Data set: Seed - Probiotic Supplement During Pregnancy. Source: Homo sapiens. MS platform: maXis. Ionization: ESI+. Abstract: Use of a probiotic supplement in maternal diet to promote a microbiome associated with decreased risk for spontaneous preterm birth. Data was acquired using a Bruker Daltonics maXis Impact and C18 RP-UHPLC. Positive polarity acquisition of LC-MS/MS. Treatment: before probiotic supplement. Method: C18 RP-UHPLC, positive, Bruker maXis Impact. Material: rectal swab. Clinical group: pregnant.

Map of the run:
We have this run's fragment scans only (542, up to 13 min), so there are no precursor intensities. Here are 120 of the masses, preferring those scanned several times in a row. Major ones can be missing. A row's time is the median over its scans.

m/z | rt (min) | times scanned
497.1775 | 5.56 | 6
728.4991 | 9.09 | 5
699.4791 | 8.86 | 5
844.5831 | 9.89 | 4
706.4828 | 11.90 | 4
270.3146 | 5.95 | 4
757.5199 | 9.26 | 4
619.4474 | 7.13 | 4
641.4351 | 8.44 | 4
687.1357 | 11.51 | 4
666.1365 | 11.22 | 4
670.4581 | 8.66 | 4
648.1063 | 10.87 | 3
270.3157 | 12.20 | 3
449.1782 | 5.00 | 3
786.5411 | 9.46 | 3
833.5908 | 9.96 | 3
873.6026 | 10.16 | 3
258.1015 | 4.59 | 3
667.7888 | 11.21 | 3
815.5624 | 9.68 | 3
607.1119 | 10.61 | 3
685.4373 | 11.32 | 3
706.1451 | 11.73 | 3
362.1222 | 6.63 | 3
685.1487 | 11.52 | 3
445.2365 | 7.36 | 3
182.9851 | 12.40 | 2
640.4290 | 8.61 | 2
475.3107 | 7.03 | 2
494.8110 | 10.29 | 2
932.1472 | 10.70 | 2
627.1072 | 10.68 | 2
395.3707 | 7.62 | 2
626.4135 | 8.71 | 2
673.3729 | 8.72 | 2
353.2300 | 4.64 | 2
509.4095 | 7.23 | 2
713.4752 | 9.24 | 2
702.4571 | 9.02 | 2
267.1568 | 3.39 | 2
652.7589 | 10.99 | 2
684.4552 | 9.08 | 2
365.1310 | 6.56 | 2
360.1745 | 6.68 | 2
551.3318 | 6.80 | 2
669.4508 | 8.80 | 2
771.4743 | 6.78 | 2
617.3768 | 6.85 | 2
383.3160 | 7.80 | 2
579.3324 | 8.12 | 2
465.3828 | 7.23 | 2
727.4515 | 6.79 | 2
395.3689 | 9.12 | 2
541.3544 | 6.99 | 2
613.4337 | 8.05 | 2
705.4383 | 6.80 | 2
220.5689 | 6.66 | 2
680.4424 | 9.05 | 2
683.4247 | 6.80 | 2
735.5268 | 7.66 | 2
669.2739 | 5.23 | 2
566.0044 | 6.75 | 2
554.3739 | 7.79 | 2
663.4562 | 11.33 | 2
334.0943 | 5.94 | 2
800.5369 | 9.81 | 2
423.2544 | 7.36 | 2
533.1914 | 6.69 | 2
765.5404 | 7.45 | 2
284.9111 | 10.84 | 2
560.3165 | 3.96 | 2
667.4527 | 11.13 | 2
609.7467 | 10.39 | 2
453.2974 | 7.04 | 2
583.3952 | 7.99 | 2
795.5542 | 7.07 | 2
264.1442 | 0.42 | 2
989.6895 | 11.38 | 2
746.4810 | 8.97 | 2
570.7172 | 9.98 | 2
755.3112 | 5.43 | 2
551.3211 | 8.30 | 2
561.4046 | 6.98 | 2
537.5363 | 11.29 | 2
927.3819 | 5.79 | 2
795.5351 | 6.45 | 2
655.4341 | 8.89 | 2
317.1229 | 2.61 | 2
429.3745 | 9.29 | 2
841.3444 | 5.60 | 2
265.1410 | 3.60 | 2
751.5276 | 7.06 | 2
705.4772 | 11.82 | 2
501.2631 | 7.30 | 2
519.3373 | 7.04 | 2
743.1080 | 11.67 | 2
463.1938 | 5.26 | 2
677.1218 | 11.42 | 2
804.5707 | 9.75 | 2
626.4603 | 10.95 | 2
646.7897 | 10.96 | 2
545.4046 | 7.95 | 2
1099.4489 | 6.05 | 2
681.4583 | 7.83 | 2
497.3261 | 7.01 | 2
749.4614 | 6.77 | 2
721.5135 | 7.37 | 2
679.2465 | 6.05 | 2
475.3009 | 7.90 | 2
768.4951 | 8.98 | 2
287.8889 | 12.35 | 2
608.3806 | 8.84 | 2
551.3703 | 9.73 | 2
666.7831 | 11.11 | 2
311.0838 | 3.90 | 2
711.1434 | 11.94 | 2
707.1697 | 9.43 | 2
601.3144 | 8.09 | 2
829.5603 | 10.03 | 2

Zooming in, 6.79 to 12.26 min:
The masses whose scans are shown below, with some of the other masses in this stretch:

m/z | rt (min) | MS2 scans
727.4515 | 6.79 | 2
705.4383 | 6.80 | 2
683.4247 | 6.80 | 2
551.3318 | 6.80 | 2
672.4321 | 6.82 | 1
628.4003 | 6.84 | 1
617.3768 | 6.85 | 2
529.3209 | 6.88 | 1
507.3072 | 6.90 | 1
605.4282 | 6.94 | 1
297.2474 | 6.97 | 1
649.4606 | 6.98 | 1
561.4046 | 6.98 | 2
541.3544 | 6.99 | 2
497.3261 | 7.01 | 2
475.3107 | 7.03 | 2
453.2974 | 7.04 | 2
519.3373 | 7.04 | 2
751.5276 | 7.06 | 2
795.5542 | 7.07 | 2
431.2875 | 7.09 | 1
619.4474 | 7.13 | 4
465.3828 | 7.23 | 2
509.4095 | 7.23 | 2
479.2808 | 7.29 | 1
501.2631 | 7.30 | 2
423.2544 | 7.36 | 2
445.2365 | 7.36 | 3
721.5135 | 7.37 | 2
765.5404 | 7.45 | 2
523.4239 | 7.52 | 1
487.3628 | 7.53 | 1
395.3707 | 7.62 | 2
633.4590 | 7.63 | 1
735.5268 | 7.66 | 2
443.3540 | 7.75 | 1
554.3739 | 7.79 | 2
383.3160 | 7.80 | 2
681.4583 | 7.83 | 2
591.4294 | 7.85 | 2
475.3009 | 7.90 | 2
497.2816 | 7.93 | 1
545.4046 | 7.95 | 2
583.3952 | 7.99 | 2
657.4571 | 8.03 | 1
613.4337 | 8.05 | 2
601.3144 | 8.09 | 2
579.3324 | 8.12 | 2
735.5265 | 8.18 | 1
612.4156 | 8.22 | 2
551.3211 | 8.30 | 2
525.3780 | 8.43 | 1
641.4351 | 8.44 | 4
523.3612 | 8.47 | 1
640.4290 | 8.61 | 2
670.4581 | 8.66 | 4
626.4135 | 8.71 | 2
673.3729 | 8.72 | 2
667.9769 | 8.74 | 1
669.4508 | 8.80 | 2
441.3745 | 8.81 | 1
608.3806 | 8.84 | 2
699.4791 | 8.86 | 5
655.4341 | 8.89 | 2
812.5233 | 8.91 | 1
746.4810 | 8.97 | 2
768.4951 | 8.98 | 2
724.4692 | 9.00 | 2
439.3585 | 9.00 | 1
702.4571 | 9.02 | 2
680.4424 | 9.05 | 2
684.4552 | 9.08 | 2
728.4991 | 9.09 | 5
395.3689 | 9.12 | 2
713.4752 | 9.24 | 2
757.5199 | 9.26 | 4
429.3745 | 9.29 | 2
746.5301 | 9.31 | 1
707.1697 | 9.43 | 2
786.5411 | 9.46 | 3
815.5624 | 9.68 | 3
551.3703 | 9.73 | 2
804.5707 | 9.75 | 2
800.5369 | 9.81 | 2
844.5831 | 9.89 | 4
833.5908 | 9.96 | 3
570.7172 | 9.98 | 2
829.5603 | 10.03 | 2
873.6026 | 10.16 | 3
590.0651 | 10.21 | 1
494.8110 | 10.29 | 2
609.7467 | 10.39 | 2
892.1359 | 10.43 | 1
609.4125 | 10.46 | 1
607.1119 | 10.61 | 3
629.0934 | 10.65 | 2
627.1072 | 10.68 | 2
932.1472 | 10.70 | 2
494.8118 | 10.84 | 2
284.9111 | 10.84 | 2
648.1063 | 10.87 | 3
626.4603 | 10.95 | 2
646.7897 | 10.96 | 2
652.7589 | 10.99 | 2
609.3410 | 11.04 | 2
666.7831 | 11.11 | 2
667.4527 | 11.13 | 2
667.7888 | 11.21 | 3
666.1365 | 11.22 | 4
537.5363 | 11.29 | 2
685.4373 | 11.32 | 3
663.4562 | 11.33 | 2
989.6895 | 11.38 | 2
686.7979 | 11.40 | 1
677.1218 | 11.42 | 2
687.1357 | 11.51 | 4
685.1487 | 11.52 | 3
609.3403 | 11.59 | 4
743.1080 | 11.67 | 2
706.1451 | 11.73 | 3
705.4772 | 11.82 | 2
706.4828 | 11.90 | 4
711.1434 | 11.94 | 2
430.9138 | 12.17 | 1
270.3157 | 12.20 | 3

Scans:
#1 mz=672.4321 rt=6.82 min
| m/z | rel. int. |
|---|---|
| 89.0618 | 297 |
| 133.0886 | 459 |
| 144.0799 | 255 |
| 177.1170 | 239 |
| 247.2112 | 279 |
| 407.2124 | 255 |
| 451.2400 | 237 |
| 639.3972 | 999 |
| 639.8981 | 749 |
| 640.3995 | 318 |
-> Small ions: 89.0618 C4H9O2+. Commonly read as 89.0618 (polyethylene glycol unit), though other structures fit. Formula: undetermined. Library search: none.

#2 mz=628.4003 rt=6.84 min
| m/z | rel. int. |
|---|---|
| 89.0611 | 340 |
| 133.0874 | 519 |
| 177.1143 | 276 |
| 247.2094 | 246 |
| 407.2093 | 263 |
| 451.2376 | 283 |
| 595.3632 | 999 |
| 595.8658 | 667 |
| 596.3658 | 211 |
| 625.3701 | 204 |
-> Small ions: 89.0611 C4H9O2+. Commonly read as 89.0611 (polyethylene glycol unit), though other structures fit. Formula: undetermined. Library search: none.

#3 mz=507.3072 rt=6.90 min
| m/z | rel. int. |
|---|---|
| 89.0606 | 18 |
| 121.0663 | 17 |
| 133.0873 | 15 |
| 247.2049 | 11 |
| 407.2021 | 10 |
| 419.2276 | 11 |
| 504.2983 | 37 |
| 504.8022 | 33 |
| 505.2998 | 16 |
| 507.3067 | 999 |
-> Small ions: 89.0606 C4H9O2+. Commonly read as 89.0606 (polyethylene glycol unit), though other structures fit. Formula: undetermined. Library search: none.

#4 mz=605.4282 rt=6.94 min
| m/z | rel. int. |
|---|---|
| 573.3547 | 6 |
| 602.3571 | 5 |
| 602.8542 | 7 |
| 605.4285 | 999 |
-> Tentative composition C32H61O10+. This ion alone may not settle the call.

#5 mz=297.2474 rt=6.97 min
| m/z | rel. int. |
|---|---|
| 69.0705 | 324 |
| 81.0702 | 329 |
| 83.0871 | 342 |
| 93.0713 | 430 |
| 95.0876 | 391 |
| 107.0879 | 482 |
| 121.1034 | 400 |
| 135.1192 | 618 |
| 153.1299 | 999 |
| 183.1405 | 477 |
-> Small ions: 95.0876 C7H11+, 93.0713 C7H9+, 83.0871 C6H11+, 69.0705 C5H9+. Formula: undetermined. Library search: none.

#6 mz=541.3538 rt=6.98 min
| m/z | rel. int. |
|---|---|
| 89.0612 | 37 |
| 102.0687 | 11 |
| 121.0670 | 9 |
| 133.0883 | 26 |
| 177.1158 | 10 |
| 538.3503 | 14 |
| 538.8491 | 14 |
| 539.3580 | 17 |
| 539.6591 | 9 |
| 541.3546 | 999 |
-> Small ions: 89.0612 C4H9O2+. Commonly read as 89.0612 (polyethylene glycol unit), though other structures fit. Formula: undetermined. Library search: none.

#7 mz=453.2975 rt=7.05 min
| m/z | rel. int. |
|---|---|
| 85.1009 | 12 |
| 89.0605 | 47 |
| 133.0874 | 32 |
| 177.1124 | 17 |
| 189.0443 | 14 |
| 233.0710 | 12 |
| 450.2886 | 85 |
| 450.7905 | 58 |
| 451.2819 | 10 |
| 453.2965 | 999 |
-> Small ions: 89.0605 C4H9O2+, 85.1009 C6H13+. Commonly read as 89.0605 (polyethylene glycol unit), though other structures fit. Formula: undetermined. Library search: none.

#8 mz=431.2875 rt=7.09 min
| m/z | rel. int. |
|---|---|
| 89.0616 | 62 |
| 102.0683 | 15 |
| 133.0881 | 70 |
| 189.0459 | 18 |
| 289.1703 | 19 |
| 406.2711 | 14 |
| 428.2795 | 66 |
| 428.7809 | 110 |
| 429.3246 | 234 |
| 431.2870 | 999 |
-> Small ions: 89.0616 C4H9O2+. Commonly read as 89.0616 (polyethylene glycol unit), though other structures fit. Formula: undetermined. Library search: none.

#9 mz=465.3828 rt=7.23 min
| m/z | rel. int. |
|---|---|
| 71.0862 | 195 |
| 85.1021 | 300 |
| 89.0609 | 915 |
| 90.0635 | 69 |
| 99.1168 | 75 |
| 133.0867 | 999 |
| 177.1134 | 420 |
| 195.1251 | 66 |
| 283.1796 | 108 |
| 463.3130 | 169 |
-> Peaks explained: 195.1251 C8H19O5+, 99.1168 C7H15+, 85.1021 C6H13+, 71.0862 C5H11+. Tentatively CCCCCCCCCCCCCOCCOCCOCCOCCOCCOCCO or a related isomer (C25H52O7, [M+H]+). Confidence 0.51.
Ranked candidates for C25H52O7 [M+H]+: CCCCCCCCCCCCCOCCOCCOCCOCCOCCOCCO: 42%; CC(C)CCCCCCCCCCOCCOCCOCCOCCOCCOCCO: 5%; something else: 53%

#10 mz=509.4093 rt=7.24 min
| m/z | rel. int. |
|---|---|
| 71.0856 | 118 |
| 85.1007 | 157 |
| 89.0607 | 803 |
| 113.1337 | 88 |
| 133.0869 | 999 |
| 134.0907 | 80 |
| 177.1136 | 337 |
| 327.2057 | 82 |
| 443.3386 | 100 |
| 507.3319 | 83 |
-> Ion C27H57O8+, likely [M+H]+ of C27H56O8; structure open. A better scan would help confirm this. Confidence 0.88.
Ranked candidates for C27H56O8 [M+H]+: CCCCCCCCCCCCCOCCOCCOCCOCCOCCOCCOCCO: 14%; CCCCCCCCCCCC(C)OCCOCCOCCOCCOCCOCCOCCO (in silico): 6%; CC(C)CCCCCCCCCCOCCOCCOCCOCCOCCOCCOCCO: 3%; something else: 77%

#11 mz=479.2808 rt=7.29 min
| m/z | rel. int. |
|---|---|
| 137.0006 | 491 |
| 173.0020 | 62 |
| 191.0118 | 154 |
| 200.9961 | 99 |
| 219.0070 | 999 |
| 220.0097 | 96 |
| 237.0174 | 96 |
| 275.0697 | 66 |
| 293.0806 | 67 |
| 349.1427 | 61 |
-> Tentative formulas, best first: C23H44O8P+, score 0.18. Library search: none.

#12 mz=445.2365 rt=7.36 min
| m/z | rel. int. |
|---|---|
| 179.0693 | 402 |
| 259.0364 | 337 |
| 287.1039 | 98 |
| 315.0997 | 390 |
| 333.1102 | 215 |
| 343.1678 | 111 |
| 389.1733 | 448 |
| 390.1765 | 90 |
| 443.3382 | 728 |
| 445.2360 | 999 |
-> Losses from the precursor: C4H8 to 389.1733. Tentative composition C20H39NaO7P+. A better scan would help confirm this. Confidence 0.83.

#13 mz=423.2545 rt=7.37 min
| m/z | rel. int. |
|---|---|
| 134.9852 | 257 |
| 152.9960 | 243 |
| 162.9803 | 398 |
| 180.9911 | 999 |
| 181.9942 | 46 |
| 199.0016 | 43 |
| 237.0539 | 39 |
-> Assigned product ions: 180.9911 C4H6O6P+, 162.9803 C4H4O5P+, 152.9960 C3H6O5P+, 134.9852 C3H4O4P+. Tentatively dibutyl 2-dibutoxyphosphorylbutanedioate, CCCCOC(=O)CC(C(=O)OCCCC)P(=O)(OCCCC)OCCCC (C20H39O7P, [M+H]+). Confidence 0.64.
Ranked candidates for C20H39O7P [M+H]+: dibutyl 2-dibutoxyphosphorylbutanedioate, CCCCOC(=O)CC(C(=O)OCCCC)P(=O)(OCCCC)OCCCC: 64%; something else: 36%

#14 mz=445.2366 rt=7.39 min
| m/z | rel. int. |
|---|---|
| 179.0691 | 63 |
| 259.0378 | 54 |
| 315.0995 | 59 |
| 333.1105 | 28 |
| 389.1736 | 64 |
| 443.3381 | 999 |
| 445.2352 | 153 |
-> Elutes with scan 13, and the two masses fit one molecule, C20H39O7P, as [M+H]+ there and [M+Na]+ here. The ion is then C20H39NaO7P+.

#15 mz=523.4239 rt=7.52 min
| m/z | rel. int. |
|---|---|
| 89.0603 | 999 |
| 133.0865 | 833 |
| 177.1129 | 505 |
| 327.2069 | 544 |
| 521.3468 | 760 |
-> Ion C28H59O8+, likely [M+H]+ of C28H58O8; structure open. A better scan would help confirm this. Confidence 0.81.
Ranked candidates for C28H58O8 [M+H]+: CCCCCCCCCCCCCCOCCOCCOCCOCCOCCOCCOCCO: 36%; something else: 64%

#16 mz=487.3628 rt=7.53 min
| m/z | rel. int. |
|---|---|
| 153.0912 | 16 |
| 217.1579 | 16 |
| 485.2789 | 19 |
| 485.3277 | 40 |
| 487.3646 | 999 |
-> Tentative composition C25H52NaO7+. This ion alone may not settle the call.

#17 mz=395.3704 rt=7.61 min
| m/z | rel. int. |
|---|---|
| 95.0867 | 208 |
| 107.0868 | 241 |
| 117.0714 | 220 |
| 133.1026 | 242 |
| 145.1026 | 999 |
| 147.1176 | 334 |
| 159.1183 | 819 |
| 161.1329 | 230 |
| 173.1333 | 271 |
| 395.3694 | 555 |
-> Peaks explained: 159.1183 C12H15+, 145.1026 C11H13+. Tentative composition C29H47+. Confidence 0.88. Likely class: Steroids and steroid derivatives.
Ranked candidates: Ikshusterol, CCC(CCC(C)C1CCC2C3C(O)C=C4CC(O)CCC4(C)C3CCC12C)C(C)C as [M+H-2H2O]+: 19%; Stigmast-4-ene-3,6-diol, CCC(CCC(C)C1CCC2C3CC(O)C4=CC(O)CCC4(C)C3CCC12C)C(C)C as [M+H-2H2O]+: 4%; CCC(CCC(C)C1CCC2C3C=CC4=CC=CCC4(C)C3CCC12C)C(C)C as [M+H]+: 4%; something else: 73%

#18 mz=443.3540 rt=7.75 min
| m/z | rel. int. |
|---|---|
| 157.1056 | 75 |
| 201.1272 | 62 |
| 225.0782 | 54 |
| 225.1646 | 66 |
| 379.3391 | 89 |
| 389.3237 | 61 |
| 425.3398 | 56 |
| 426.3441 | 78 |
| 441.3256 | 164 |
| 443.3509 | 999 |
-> Losses from the precursor: H2O to 425.3398, 3 H2O to 389.3237, CH2O2 + H2O to 379.3391. Ion formula C29H47O3+; adduct and structure open. A better scan would help confirm this.

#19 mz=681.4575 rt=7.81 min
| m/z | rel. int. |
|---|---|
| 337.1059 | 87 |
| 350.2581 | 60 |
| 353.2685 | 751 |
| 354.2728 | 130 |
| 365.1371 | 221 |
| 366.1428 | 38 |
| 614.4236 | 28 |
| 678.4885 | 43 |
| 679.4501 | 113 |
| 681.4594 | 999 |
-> Tentative formulas, best first: C38H65O10+, score 0.20. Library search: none.

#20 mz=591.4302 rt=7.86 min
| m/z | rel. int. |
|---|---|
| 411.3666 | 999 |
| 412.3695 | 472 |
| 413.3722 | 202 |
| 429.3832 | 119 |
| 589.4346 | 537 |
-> Losses from the precursor: C6H12O6 to 411.3666. Ion C35H59O7+, likely [M+H]+ of C35H58O7; structure open. A better scan would help confirm this. Confidence 0.73.
Ranked candidates for C35H58O7 [M+H]+: CCC(CCC(C)C1CCC2C3C(=O)C=C4CC(OC5OC(CO)C(O)C(O)C5O)CCC4(C)C3CCC12C)C(C)C: 33%; something else: 67%

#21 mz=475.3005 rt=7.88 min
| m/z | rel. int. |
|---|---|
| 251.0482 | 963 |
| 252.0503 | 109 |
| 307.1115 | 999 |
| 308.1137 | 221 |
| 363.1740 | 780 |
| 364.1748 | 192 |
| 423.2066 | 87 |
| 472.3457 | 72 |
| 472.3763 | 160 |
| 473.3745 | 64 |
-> Assigned ions: 363.1740 C20H28O4P+, 307.1115 C16H20O4P+. Ion C28H44O4P+, likely [M+H]+ of C28H43O4P; structure open. Confidence 0.88.

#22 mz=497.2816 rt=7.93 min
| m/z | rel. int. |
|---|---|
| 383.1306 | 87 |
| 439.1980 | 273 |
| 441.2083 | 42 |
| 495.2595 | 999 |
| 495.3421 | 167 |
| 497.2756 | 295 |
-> Comes out with scan 21, and the two masses fit one molecule, C28H43O4P, as [M+H]+ there and [M+Na]+ here. The ion is then C28H43NaO4P+.

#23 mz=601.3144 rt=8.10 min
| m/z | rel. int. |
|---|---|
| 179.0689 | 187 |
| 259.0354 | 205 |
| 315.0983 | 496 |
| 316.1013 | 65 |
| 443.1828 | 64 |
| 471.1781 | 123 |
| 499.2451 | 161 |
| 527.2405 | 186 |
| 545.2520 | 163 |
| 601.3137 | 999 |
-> Losses from the precursor: C4H8 to 545.2520. Ion C28H51NaO10P+, likely [M+Na]+ of C28H51O10P; structure open. A better scan would help confirm this. Confidence 0.78.

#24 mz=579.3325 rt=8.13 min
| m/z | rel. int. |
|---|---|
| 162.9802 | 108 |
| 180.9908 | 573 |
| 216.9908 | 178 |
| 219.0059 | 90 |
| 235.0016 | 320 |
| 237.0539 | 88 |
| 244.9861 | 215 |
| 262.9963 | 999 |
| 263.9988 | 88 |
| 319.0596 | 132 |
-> Comes out with scan 23, and the two masses fit one molecule, C28H51O10P, as [M+Na]+ there and [M+H]+ here. So this ion is probably C28H52O10P+.
Ranked candidates for C28H51O10P [M+H]+: CCCCOC(=O)CC(C(=O)OCCCC)P(=O)(OCCCC)C(CC(=O)OCCCC)C(=O)OCCCC (in silico): 11%; something else: 89%

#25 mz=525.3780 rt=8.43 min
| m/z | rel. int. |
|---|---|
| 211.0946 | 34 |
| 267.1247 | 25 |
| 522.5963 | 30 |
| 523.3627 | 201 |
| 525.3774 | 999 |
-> Ion C28H54NaO7+, likely [M+Na]+ of C28H54O7; structure open.

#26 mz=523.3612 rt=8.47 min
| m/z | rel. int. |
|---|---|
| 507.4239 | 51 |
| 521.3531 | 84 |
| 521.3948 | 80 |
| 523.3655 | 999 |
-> Ion formula C28H52NaO7+; adduct and structure open. A better scan would help confirm this.

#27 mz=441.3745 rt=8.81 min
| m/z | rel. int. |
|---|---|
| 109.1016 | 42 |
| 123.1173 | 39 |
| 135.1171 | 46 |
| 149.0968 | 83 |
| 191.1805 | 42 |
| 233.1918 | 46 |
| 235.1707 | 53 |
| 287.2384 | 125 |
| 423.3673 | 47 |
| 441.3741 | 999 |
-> Losses from the precursor: H2O to 423.3673. Ion formula C30H49O2+; adduct and structure open. A better scan would help confirm this. Confidence 0.97.

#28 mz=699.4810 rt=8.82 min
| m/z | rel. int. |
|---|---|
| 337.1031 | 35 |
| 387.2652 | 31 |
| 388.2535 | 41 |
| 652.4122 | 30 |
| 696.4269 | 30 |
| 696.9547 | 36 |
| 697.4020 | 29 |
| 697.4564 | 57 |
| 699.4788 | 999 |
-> Tentative composition C40H68NaO8+. A better scan would help confirm this.

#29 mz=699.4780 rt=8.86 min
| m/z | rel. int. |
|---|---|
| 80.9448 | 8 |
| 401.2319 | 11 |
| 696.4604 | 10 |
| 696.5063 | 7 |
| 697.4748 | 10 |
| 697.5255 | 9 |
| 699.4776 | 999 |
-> Tentative composition C40H68NaO8+. A better scan would help confirm this.

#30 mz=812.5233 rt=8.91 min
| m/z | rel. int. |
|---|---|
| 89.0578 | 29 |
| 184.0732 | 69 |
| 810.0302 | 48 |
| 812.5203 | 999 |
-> Tentative composition C47H75NO8P+.

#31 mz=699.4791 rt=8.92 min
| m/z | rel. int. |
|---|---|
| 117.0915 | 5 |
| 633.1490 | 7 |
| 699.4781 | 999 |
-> Tentative composition C40H68NaO8+. A better scan would help confirm this.

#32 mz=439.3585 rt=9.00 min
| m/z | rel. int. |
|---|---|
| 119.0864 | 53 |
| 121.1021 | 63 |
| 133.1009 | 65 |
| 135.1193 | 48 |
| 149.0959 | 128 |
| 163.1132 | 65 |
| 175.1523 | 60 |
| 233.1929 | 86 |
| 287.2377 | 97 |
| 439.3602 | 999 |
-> Fragment formulas: 287.2377 C20H31O+, 233.1929 C16H25O+, 163.1132 C11H15O+, 149.0959 C10H13O+, 133.1009 C10H13+, 121.1021 C9H13+. Ion C30H47O2+, likely [M+H]+ of C30H46O2; structure open. Confidence 0.84.
Ranked candidates for C30H46O2 [M+H]+: CC1(C)C=C2C3CC(=O)C4C5(C)CCC(=O)C(C)(C)C5CCC4(C)C3(C)CCC2(C)CC1: 11%; CC1(CO)CCC2(C)CCC3(C)C(=CC(=O)C4C5(C)CC=CC(C)(C)C5CCC43C)C2C1: 7%; CC1CCC2(C)CCC3(C)C(=CC(=O)C4C5(C)CCC(=O)C(C)(C)C5CCC43C)C2C1C: 5%; something else: 77%

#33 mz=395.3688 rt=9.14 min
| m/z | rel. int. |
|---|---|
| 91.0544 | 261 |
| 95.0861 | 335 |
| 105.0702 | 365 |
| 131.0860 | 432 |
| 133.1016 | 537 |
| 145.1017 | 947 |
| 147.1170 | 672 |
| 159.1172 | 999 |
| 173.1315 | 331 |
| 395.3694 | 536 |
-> Assigned product ions: 159.1172 C12H15+, 147.1170 C11H15+, 145.1017 C11H13+, 133.1016 C10H13+. Tentative composition C29H47+. Confidence 0.88.
Ranked candidates: Ikshusterol, CCC(CCC(C)C1CCC2C3C(O)C=C4CC(O)CCC4(C)C3CCC12C)C(C)C as [M+H-2H2O]+: 19%; Stigmast-4-ene-3,6-diol, CCC(CCC(C)C1CCC2C3CC(O)C4=CC(O)CCC4(C)C3CCC12C)C(C)C as [M+H-2H2O]+: 4%; CCC(CCC(C)C1CCC2C3C=CC4=CC=CCC4(C)C3CCC12C)C(C)C as [M+H]+: 4%; something else: 73%

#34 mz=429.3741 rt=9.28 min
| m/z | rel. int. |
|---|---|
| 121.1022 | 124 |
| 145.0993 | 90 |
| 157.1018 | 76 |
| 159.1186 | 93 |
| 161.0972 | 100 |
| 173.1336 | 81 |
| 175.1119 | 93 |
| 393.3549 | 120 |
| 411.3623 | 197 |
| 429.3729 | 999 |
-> Losses from the precursor: H2O to 411.3623, 2 H2O to 393.3549. Fragments: 411.3623 C29H47O+, 393.3549 C29H45+, 161.0972 C11H13O+, 121.1022 C9H13+. Ion C29H49O2+, likely [M+H]+ of C29H48O2; structure open. Confidence 0.84.
Ranked candidates for C29H48O2 [M+H]+: CCC(CCC(C)C1CCC2C3C(=O)C=C4CC(O)CCC4(C)C3CCC12C)C(C)C: 15%; Stigmastane-3,6-dione, CCC(CCC(C)C1CCC2C3CC(=O)C4CC(=O)CCC4(C)C3CCC12C)C(C)C: 13%; CCC(CCC(C)C1CCC2C3C(C=O)=C4CC(O)CCC4(C)C3CCC12C)C(C)C: 11%; CCC(CCC(C)C1CCC2C3CCC45OC4C(=O)CCC5(C)C3CCC12C)C(C)C: 4%; something else: 57%

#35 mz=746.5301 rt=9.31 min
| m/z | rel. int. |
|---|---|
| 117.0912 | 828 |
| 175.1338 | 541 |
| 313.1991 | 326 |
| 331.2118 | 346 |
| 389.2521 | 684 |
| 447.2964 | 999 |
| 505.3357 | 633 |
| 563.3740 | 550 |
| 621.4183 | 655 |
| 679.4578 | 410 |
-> Tentative formulas, best first: C40H77NO9P+, score 0.09. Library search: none.

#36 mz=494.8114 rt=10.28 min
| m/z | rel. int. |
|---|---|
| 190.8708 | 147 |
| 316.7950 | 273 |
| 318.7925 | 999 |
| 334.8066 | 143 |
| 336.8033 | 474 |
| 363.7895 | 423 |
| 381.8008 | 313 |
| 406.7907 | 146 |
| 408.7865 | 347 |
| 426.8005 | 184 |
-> Reads as inorganic or metal-containing ion. Confidence 0.80.

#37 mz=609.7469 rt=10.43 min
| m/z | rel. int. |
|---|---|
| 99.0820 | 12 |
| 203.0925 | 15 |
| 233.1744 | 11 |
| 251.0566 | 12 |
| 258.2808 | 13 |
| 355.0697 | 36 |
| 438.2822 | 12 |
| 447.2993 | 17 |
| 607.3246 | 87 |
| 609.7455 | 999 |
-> Reads as siloxane background ion. A better scan would help confirm this. Confidence 0.93.

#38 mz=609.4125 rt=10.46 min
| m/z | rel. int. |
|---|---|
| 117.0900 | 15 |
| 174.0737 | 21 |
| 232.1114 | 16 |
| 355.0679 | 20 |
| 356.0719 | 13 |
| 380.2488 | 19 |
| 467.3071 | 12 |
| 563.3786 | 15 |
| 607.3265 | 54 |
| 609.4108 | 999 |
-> Reads as siloxane background ion. A better scan would help confirm this. Confidence 0.93.

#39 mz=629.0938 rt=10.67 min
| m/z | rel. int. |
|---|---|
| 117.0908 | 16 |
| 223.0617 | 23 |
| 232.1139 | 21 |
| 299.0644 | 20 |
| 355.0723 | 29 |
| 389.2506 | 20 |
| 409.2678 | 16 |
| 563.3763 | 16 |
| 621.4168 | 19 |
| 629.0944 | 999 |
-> Reads as siloxane background ion. A better scan would help confirm this. Confidence 0.92.

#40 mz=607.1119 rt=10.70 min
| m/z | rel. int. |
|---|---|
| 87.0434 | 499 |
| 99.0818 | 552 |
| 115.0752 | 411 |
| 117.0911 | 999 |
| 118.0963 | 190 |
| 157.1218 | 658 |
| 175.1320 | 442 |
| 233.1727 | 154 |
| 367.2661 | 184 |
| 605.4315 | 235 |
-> Small ions: 87.0434 C4H7O2+. Formula: undetermined. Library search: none.

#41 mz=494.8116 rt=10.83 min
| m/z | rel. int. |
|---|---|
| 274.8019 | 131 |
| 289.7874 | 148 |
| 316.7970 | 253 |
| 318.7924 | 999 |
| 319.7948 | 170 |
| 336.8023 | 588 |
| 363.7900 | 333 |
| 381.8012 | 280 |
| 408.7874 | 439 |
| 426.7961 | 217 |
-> Reads as inorganic or metal-containing ion. Confidence 0.80.

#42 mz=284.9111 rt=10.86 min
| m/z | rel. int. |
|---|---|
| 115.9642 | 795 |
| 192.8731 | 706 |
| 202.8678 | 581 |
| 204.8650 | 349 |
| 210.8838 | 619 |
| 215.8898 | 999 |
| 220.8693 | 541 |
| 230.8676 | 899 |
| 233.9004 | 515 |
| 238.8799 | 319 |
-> Reads as inorganic or metal-containing ion. Confidence 0.80.

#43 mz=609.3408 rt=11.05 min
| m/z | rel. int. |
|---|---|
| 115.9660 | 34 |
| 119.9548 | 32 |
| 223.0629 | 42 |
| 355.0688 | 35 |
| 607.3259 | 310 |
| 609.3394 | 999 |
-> Tentative composition C34H50NaO8+. A better scan would help confirm this.

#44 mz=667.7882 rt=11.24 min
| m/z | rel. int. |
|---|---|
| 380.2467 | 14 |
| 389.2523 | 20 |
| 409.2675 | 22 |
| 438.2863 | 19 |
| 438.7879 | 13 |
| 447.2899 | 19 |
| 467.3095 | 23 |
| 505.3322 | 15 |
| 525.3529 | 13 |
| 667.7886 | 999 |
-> Reads as inorganic or metal-containing ion. A better scan would help confirm this. Confidence 0.53.

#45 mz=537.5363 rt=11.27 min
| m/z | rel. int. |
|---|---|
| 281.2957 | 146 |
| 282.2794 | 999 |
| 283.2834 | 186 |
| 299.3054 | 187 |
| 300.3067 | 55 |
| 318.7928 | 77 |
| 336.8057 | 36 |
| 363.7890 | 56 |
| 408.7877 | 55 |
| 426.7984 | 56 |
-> Assigned product ions: 299.3054 C18H39N2O+, 282.2794 C18H36NO+, 281.2957 C18H37N2+. Tentatively N-[2-(hexadecanoylamino)ethyl]hexadecanamide, CCCCCCCCCCCCCCCC(=O)NCCNC(=O)CCCCCCCCCCCCCCC or a related isomer (C34H68N2O2, [M+H]+). Confidence 0.66.

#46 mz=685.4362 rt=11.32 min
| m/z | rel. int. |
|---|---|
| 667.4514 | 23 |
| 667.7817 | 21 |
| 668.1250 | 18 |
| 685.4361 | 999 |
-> Tentative composition C42H63NaO4P+. This ion alone may not settle the call.

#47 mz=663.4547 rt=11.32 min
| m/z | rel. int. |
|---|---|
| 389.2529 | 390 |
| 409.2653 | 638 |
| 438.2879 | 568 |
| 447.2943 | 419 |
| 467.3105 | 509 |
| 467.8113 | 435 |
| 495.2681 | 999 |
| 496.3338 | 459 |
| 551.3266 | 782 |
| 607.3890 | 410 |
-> Losses from the precursor: C4H8 to 607.3890. Assigned ions: 607.3890 C38H56O4P+, 551.3266 C34H48O4P+, 495.2681 C30H40O4P+. [M+H]+ of C42H63O4P; probably Tris(2,4-di-tert-butylphenyl)phosphate, CC(C)(C)c1ccc(OP(=O)(Oc2ccc(C(C)(C)C)cc2C(C)(C)C)Oc2ccc(C(C)(C)C)cc2C(C)(C)C)c(C(C)(C)C)c1 or a near isomer. Confidence 0.86.
Ranked candidates for C42H63O4P [M+H]+: Tris(2,4-di-tert-butylphenyl)phosphate, CC(C)(C)c1ccc(OP(=O)(Oc2ccc(C(C)(C)C)cc2C(C)(C)C)Oc2ccc(C(C)(C)C)cc2C(C)(C)C)c(C(C)(C)C)c1: 48%; tris(2,6-ditert-butylphenyl) phosphate, CC(C)(C)c1cccc(C(C)(C)C)c1OP(=O)(Oc1c(C(C)(C)C)cccc1C(C)(C)C)Oc1c(C(C)(C)C)cccc1C(C)(C)C: 4%; tris(3,5-ditert-butylphenyl) phosphate, CC(C)(C)c1cc(OP(=O)(Oc2cc(C(C)(C)C)cc(C(C)(C)C)c2)Oc2cc(C(C)(C)C)cc(C(C)(C)C)c2)cc(C(C)(C)C)c1: 3%; something else: 45%

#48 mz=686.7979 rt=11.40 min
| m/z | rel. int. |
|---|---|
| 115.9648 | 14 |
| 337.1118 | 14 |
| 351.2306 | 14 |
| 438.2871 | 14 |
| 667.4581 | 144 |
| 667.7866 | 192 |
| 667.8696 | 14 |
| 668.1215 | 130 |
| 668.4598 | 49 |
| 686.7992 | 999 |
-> Reads as inorganic or metal-containing ion. A better scan would help confirm this. Confidence 0.57.

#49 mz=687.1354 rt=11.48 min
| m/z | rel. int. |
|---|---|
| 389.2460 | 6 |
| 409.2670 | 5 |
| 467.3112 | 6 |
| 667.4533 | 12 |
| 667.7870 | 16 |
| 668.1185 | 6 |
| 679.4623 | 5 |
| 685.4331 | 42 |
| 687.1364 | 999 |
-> Reads as inorganic or metal-containing ion. A better scan would help confirm this. Confidence 0.70.

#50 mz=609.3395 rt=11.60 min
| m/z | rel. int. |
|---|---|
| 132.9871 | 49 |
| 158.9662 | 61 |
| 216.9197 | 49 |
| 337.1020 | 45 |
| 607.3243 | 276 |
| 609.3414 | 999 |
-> Tentative composition C34H50NaO8+. A better scan would help confirm this.

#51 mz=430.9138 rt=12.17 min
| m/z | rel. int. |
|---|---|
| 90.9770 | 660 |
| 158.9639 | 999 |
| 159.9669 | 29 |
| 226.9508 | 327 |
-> Reads as salt cluster ion. Confidence 0.80.

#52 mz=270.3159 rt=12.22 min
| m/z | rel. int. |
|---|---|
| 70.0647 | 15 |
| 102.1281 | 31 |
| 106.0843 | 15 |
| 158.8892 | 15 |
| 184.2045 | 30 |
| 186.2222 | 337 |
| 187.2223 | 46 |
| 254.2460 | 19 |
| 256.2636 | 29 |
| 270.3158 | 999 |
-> Ion formula C18H40N+; adduct and structure open. A better scan would help confirm this. Confidence 0.98.

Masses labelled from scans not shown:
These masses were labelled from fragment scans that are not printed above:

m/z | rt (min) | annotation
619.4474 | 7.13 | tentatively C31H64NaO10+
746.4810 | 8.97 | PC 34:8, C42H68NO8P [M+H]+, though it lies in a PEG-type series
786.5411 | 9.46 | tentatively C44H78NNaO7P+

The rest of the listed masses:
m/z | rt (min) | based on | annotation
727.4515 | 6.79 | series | likely a PEG-type polymer or detergent, in a series with steps of C2H4O
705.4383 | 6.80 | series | likely a PEG-type polymer or detergent, in a series with steps of C2H4O
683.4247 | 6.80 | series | likely a PEG-type polymer or detergent, in a series with steps of C2H4O
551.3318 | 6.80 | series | likely a PEG-type polymer or detergent, in a series with steps of C2H4O
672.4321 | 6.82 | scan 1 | no label
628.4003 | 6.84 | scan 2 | no label
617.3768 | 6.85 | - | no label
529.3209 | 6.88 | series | likely a PEG-type polymer or detergent, in a series with steps of C2H4O
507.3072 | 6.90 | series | likely a PEG-type polymer or detergent, in a series with steps of C2H4O
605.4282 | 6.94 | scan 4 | tentatively C32H61O10+, in a PEG-type series, so probably a contaminant
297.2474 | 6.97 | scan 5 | no label
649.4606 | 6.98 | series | likely a PEG-type polymer or detergent, in a series with steps of C2H4O
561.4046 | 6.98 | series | likely a PEG-type polymer or detergent, in a series with steps of C2H4O
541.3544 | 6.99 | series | likely a PEG-type polymer or detergent, in a series with steps of C2H4O
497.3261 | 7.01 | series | likely a PEG-type polymer or detergent, in a series with steps of C2H4O
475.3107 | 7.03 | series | likely a PEG-type polymer or detergent, in a series with steps of C2H4O
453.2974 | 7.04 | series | likely a PEG-type polymer or detergent, in a series with steps of C2H4O
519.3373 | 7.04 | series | likely a PEG-type polymer or detergent, in a series with steps of C2H4O
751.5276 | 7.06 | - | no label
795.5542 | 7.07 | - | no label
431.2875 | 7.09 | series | likely a PEG-type polymer or detergent, in a series with steps of C2H4O
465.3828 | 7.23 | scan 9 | tentatively CCCCCCCCCCCCCOCCOCCOCCOCCOCCOCCO or an isomer, C25H52O7 [M+H]+, usually a lab contaminant
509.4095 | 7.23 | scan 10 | probably C27H56O8 [M+H]+
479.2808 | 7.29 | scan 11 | no label
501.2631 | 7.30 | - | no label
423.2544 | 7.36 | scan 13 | tentatively dibutyl 2-dibutoxyphosphorylbutanedioate, C20H39O7P [M+H]+, usually a lab contaminant
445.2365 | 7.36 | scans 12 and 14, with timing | probably [M+Na]+ of the molecule that gives 423.2544 (tentatively dibutyl 2-dibutoxyphosphorylbutanedioate), usually a lab contaminant
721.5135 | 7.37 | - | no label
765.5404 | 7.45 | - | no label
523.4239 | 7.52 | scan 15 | probably C28H58O8 [M+H]+
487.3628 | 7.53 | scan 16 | tentatively C25H52NaO7+
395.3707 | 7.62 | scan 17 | tentatively C29H47+
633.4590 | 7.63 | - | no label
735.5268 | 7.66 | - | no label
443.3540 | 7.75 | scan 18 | probably C29H47O3+
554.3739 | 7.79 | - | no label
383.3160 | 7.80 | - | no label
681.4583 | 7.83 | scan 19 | no label
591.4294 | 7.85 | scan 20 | probably C35H58O7 [M+H]+
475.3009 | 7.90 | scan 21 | probably C28H43O4P [M+H]+
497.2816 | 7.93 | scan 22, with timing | probably [M+Na]+ of the molecule that gives 475.3009 (C28H43O4P)
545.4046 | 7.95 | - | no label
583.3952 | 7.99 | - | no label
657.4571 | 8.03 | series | likely a PEG-type polymer or detergent, in a series with steps of C2H4O
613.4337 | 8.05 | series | likely a PEG-type polymer or detergent, in a series with steps of C2H4O
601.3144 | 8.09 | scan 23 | probably C28H51O10P [M+Na]+
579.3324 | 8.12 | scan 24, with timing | probably [M+H]+ of the molecule that gives 601.3144 (C28H51O10P)
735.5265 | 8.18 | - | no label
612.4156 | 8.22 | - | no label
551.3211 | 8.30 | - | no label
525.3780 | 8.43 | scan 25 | probably C28H54O7 [M+Na]+, in a PEG-type series, so probably a contaminant
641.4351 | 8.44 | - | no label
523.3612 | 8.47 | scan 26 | probably C28H52NaO7+
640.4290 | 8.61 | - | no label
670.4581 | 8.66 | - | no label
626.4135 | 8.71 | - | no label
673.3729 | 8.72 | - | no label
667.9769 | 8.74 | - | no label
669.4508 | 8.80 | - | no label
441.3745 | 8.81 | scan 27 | probably C30H49O2+
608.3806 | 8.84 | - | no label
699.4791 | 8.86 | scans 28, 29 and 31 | tentatively C40H68NaO8+
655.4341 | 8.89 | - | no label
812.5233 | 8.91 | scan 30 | tentatively C47H75NO8P+, in a PEG-type series, so probably a contaminant
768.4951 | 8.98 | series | likely a PEG-type polymer or detergent, in a series with steps of C2H4O
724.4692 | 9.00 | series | likely a PEG-type polymer or detergent, in a series with steps of C2H4O
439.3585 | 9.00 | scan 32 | probably C30H46O2 [M+H]+
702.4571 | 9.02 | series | likely a PEG-type polymer or detergent, in a series with steps of C2H4O
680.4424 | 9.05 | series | likely a PEG-type polymer or detergent, in a series with steps of C2H4O
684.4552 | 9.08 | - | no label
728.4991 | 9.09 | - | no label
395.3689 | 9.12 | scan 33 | tentatively C29H47+
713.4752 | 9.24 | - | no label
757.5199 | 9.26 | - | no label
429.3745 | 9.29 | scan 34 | probably C29H48O2 [M+H]+
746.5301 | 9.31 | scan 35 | no label
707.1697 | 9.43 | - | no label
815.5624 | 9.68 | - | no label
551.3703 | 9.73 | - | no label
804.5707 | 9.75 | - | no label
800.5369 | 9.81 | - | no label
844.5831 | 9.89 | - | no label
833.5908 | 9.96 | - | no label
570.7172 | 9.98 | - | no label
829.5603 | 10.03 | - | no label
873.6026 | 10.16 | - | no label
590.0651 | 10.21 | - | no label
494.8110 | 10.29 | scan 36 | probably an inorganic or metal-containing ion
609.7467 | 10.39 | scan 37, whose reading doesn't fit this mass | no label
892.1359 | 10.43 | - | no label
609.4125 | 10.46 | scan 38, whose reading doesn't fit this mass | no label
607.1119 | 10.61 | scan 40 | no label
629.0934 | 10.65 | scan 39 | probably a siloxane background ion
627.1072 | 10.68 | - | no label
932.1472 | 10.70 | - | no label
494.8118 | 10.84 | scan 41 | probably an inorganic or metal-containing ion
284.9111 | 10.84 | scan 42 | probably an inorganic or metal-containing ion
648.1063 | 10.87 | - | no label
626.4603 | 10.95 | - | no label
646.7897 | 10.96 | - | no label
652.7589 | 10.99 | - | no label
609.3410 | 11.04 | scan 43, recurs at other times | tentatively C34H50NaO8+ (perhaps background, or a peak's tail)
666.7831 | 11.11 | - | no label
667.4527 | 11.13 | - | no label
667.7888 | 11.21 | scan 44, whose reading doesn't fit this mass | no label
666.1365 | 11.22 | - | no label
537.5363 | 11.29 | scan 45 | tentatively N-[2-(hexadecanoylamino)ethyl]hexadecanamide or an isomer, C34H68N2O2 [M+H]+, usually a lab contaminant
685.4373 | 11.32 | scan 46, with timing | probably [M+Na]+ of the molecule that gives 663.4562 (likely Tris(2,4-di-tert-butylphenyl)phosphate or an isomer), usually a lab contaminant
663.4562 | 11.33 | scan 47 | likely Tris(2,4-di-tert-butylphenyl)phosphate or an isomer, C42H63O4P [M+H]+, usually a lab contaminant
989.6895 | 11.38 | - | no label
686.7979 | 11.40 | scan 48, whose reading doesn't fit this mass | no label
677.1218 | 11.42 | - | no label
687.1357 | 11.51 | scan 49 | probably an inorganic or metal-containing ion
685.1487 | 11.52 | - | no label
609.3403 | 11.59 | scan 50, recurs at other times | tentatively C34H50NaO8+ (perhaps background, or a peak's tail)
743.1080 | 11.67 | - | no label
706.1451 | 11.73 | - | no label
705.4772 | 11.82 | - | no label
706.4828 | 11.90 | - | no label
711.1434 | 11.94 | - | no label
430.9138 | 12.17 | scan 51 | probably a salt cluster ion
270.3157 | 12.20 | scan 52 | probably C18H40N+

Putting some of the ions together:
- At 7.36 min, 2 masses probably come from one molecule, tentatively dibutyl 2-dibutoxyphosphorylbutanedioate (C20H39O7P), usually a lab contaminant: 423.2544 [M+H]+ and 445.2365 [M+Na]+.
- At 7.90 min, 2 masses probably come from one molecule, C28H43O4P: 475.3009 [M+H]+ and 497.2816 [M+Na]+.
- At 8.09 min, 2 masses probably come from one molecule, C28H51O10P: 601.3144 [M+Na]+ and 579.3324 [M+H]+.
- At 11.33 min, 2 masses probably come from one molecule, likely Tris(2,4-di-tert-butylphenyl)phosphate or an isomer (C42H63O4P), usually a lab contaminant: 663.4562 [M+H]+ and 685.4373 [M+Na]+.